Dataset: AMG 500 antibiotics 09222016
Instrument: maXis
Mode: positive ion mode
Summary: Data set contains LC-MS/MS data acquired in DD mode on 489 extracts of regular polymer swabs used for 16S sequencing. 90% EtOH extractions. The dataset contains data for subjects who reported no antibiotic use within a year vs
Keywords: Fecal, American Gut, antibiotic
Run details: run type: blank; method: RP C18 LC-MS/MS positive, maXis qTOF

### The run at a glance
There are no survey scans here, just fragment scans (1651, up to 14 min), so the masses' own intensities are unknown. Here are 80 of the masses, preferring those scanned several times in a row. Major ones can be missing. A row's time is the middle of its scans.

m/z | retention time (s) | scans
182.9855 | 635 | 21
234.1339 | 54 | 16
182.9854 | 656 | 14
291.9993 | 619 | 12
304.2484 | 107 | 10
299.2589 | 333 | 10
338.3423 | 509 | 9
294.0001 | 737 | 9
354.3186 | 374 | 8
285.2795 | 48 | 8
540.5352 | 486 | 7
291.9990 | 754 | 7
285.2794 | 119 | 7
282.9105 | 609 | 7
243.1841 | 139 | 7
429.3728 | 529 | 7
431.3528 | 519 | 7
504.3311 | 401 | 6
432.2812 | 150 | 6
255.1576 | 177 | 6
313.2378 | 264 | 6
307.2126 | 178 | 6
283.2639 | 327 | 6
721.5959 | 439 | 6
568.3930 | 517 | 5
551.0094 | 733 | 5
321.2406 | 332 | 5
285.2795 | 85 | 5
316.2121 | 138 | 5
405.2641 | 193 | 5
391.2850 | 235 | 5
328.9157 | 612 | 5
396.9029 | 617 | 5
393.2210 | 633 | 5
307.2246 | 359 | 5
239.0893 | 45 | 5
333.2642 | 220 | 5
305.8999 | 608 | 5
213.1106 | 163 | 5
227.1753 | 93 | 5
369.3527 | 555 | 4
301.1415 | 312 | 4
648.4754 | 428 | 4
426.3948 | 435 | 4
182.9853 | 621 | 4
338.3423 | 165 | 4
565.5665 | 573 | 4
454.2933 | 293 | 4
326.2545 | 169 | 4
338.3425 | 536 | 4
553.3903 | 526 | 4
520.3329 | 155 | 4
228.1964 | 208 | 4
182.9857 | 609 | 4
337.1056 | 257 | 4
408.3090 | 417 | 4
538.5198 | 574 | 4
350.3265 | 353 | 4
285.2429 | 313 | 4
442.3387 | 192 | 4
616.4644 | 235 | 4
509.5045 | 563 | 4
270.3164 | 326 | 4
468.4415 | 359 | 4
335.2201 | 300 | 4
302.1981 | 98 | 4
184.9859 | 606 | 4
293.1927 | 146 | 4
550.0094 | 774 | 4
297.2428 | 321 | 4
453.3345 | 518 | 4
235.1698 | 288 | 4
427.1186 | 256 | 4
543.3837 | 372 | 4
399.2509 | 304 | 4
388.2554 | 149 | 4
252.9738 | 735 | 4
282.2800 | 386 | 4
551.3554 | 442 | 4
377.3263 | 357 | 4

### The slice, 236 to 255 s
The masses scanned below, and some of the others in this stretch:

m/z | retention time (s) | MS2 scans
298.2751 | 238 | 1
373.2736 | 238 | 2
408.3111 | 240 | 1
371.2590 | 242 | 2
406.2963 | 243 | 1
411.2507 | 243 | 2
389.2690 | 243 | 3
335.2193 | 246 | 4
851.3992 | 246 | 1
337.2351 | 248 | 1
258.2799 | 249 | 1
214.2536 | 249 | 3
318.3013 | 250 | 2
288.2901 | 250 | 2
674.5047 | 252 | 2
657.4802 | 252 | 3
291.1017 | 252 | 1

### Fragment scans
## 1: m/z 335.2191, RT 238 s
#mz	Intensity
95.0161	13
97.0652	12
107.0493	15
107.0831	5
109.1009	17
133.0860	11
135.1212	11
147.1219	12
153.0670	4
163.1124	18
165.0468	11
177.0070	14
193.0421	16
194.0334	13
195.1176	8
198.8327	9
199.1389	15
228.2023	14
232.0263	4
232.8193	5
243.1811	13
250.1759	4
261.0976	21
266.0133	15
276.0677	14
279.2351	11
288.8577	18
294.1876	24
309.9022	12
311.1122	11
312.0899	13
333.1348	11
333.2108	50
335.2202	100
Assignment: Low-mass fragments fit 109.1009 C8H13+, 97.0652 C6H9O+. Formula: undetermined. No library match.

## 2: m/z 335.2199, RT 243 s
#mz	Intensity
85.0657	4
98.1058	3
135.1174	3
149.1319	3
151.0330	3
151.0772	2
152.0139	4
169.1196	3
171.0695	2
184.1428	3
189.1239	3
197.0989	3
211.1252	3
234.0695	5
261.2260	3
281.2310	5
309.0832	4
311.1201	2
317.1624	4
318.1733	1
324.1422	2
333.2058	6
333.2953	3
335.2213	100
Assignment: The ion is C18H32NaO4+. Another ion of the same compound would help confirm this.

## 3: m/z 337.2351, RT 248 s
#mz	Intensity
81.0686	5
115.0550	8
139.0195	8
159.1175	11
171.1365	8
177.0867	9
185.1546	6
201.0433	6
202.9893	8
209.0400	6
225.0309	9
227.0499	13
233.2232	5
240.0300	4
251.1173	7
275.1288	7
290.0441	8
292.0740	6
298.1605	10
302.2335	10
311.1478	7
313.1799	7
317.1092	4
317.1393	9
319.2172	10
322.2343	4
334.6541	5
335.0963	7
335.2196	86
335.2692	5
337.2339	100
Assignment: Ion formula probably C18H34NaO4+.

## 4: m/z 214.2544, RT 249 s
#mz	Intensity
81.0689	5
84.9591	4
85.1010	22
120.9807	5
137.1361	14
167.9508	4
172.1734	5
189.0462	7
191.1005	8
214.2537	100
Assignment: The ion is C14H32N+. A better scan would help confirm this.

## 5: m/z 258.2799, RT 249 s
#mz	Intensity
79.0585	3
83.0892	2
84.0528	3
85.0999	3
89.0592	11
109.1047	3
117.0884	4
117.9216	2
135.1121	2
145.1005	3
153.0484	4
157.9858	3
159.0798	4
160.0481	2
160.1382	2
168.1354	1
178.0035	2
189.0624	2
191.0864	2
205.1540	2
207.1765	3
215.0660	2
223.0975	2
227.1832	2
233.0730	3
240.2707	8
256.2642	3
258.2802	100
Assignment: Ion formula probably C16H36NO+.

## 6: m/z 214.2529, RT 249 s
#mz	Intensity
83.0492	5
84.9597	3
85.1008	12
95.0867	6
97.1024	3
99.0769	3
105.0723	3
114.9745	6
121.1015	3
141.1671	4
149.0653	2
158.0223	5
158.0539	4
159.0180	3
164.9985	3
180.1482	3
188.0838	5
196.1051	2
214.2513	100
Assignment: The ion is C14H32N+.

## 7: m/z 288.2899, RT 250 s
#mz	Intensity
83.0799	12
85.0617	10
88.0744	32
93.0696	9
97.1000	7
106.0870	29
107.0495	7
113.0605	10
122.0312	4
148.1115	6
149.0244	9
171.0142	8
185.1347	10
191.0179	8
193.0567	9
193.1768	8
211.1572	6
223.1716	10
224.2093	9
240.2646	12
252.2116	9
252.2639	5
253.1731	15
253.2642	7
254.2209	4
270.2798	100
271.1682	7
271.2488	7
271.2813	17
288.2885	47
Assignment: The ion is C17H38NO2+. Estimated probability 0.99.
Peak assignments: 288.2885 = precursor; 270.2798 = C17H36NO+ (H2O lost); 106.0870 = C4H12NO2+ (C13H26 lost); 93.0696 = C7H9+
Possible structures for C17H34O2 [M+NH4]+ (probability): 0.25 Methyl hexadecanoate, CCCCCCCCCCCCCCCC(=O)OC; 0.09 FA 17:0, CCCCCCCCCCCCCCCCC(=O)O; 0.66 none of these

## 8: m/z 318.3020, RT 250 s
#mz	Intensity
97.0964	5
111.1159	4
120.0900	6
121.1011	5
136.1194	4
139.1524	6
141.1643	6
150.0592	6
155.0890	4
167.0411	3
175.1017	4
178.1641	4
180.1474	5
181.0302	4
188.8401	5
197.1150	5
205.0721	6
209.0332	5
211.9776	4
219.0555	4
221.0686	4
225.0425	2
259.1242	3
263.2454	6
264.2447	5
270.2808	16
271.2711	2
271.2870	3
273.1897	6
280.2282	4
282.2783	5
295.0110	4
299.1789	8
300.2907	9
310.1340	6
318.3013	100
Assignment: Ion formula probably C18H40NO3+. A better scan would help confirm this.

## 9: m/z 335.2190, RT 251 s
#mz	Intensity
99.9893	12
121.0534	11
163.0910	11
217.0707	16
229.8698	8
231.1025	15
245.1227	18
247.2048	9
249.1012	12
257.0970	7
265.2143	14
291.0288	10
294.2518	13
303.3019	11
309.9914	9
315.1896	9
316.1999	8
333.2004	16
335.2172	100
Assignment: The ion is C18H32NaO4+. Another ion of the same compound would help confirm this.

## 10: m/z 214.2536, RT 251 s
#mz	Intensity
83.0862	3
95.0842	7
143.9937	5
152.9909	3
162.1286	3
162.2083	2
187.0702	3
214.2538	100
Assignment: Ion formula probably C14H32N+.

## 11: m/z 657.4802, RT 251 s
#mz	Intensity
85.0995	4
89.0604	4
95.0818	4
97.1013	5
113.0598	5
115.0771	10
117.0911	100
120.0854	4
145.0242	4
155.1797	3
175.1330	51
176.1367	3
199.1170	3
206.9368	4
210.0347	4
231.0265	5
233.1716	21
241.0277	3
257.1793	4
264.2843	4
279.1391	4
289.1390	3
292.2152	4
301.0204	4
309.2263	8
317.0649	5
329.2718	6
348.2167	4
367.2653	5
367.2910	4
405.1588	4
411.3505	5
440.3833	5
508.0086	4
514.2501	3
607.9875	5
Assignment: [M+H]+ of C33H68O12, probably PPG (11), CC(O)COC(C)COC(C)COC(C)COC(C)COC(C)COC(C)COC(C)COC(C)COC(C)COC(C)CO. Estimated probability 0.83. Class: Organooxygen compounds.
Peak assignments: 309.2263 = C15H33O6+; 175.1330 = C9H19O3+; 117.0911 = C6H13O2+; 113.0598 = C6H9O2+; 97.1013 = C7H13+; 89.0604 = C4H9O2+ (*COC(C)CO)
Possible structures for C33H68O12 [M+H]+ (probability): 0.83 PPG (11), CC(O)COC(C)COC(C)COC(C)COC(C)COC(C)COC(C)COC(C)COC(C)COC(C)COC(C)CO; 0.17 none of these

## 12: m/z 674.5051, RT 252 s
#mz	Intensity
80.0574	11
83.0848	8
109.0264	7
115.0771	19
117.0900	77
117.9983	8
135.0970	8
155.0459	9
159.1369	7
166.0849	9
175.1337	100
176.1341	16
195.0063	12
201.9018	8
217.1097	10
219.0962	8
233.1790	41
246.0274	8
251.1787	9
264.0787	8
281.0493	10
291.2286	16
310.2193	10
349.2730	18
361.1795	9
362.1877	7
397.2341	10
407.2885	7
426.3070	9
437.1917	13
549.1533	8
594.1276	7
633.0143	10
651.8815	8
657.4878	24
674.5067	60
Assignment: Elutes with scan 11, and together they fit one molecule, C33H68O12, as [M+H]+ there and [M+NH4]+ here. That would make the ion C33H72NO12+.
Peak assignments: 674.5067 = precursor; 426.3070 = C20H44NO8+; 349.2730 = C22H37O3+; 251.1787 = C19H23+; 175.1337 = C9H19O3+; 159.1369 = C9H19O2+; 117.0900 = C6H13O2+; 83.0848 = C6H11+

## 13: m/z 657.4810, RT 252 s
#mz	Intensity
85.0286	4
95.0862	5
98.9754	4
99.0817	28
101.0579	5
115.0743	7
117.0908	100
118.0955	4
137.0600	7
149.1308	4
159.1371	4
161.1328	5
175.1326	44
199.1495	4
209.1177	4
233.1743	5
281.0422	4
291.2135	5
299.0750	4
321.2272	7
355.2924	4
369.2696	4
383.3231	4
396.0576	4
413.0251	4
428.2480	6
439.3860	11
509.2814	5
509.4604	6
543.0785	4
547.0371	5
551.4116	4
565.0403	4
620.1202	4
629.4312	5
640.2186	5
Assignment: [M+H]+ of C33H68O12, probably PPG (11), CC(O)COC(C)COC(C)COC(C)COC(C)COC(C)COC(C)COC(C)COC(C)COC(C)COC(C)CO. Estimated probability 0.83. Class: Organooxygen compounds.
Peak assignments: 551.4116 = C29H59O9+ (C4H10O3 lost); 321.2272 = C16H33O6+ (*COC(C)COC(C)COC(C)COC(C)COC(C)CO); 233.1743 = C12H25O4+; 209.1177 = C12H17O3+; 175.1326 = C9H19O3+; 161.1328 = C12H17+; 159.1371 = C9H19O2+; 137.0600 = C8H9O2+; 117.0908 = C6H13O2+; 115.0743 = C6H11O2+; 95.0862 = C7H11+
Possible structures for C33H68O12 [M+H]+ (probability): 0.83 PPG (11), CC(O)COC(C)COC(C)COC(C)COC(C)COC(C)COC(C)COC(C)COC(C)COC(C)COC(C)CO; 0.17 none of these

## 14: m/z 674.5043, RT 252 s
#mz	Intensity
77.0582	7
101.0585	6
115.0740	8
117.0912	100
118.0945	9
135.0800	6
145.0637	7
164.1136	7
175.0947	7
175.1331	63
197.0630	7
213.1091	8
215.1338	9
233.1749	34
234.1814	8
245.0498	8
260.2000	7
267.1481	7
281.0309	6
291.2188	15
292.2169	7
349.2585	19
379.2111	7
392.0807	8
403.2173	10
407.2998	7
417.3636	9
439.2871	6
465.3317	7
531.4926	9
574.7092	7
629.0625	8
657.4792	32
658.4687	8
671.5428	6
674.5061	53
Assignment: Appears at about the same time as scan 11, and the two masses fit one molecule, C33H68O12, as [M+H]+ there and [M+NH4]+ here. [M+NH4]+ of C33H68O12, probably PPG (11), CC(O)COC(C)COC(C)COC(C)COC(C)COC(C)COC(C)COC(C)COC(C)COC(C)COC(C)CO. Estimated probability 0.79. Class: Organooxygen compounds.
Peak assignments: 674.5061 = precursor; 657.4792 = C33H69O12+ (NH3 lost); 403.2173 = C16H35O11+; 349.2585 = C18H37O6+; 291.2188 = C18H29NO2+•; 260.2000 = C17H26NO+; 245.0498 = C6H13O10+; 233.1749 = C12H25O4+; 175.1331 = C9H19O3+; 145.0637 = C10H9O+; 135.0800 = C9H11O+; 117.0912 = C6H13O2+
Possible structures for C33H68O12 [M+NH4]+ (probability): 0.79 PPG (11), CC(O)COC(C)COC(C)COC(C)COC(C)COC(C)COC(C)COC(C)COC(C)COC(C)COC(C)CO; 0.21 none of these

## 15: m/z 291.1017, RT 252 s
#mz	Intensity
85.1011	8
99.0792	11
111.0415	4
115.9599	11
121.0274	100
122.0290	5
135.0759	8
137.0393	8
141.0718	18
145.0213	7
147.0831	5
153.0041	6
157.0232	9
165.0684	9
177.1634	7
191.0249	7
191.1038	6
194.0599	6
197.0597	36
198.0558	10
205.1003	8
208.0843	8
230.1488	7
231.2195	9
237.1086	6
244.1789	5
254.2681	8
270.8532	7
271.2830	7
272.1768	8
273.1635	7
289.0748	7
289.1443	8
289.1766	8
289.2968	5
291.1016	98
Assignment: C19H15O3+; most likely C19H14O3 as [M+H]+. No structure assigned. Estimated probability 0.80.
Peak assignments: 291.1016 = precursor; 205.1003 = C16H13+ (C3H2O3 lost); 197.0597 = C13H9O2+ (C6H6O lost); 121.0274 = C7H5O2+ (C12H10O lost)

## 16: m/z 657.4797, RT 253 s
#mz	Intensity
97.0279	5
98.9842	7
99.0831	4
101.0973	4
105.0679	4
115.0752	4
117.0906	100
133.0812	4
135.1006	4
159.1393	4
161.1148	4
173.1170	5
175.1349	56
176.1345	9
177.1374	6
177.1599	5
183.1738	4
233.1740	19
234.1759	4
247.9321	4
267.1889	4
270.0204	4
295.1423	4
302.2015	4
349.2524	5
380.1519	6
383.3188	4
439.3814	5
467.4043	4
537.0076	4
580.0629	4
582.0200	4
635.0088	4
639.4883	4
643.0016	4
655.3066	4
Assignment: [M+H]+ of C33H68O12, probably PPG (11), CC(O)COC(C)COC(C)COC(C)COC(C)COC(C)COC(C)COC(C)COC(C)COC(C)COC(C)CO. Estimated probability 0.83. Class: Organooxygen compounds.
Peak assignments: 349.2524 = C25H33O+; 233.1740 = C12H25O4+; 183.1738 = C12H23O+; 173.1170 = C9H17O3+; 117.0906 = C6H13O2+; 115.0752 = C6H11O2+; 97.0279 = C5H5O2+
Possible structures for C33H68O12 [M+H]+ (probability): 0.83 PPG (11), CC(O)COC(C)COC(C)COC(C)COC(C)COC(C)COC(C)COC(C)COC(C)COC(C)COC(C)CO; 0.17 none of these

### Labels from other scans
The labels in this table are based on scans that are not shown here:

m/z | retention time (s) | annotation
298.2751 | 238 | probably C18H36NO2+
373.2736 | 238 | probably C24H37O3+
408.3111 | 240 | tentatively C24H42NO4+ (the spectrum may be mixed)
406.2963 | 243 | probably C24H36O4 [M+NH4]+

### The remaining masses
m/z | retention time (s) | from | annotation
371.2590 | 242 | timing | probably [M+H-H2O]+ of the molecule that gives 406.2963 (C24H36O4)
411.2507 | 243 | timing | probably [M+Na]+ of the molecule that gives 406.2963 (C24H36O4)
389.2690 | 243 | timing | probably [M+H]+ of the molecule that gives 406.2963 (C24H36O4)
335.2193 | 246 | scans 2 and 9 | probably C18H32NaO4+
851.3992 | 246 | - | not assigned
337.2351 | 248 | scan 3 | tentatively C18H34NaO4+
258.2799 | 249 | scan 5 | tentatively C16H36NO+
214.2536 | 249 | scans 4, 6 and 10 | probably C14H32N+
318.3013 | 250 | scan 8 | tentatively C18H40NO3+
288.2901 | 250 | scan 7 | C17H38NO2+
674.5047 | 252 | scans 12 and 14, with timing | probably [M+NH4]+ of the molecule that gives 657.4802 (likely PPG (11)), usually a lab contaminant
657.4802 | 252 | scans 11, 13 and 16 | likely PPG (11), C33H68O12 [M+H]+, usually a lab contaminant
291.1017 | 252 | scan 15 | probably C19H14O3 [M+H]+

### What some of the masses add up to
- At 243 s, 4 masses probably come from one molecule, C24H36O4: 406.2963 [M+NH4]+, 389.2690 [M+H]+, 411.2507 [M+Na]+ and 371.2590 [M+H-H2O]+.
- At 252 s, 2 masses probably come from one molecule, likely PPG (11) (C33H68O12), usually a lab contaminant: 657.4802 [M+H]+ and 674.5047 [M+NH4]+.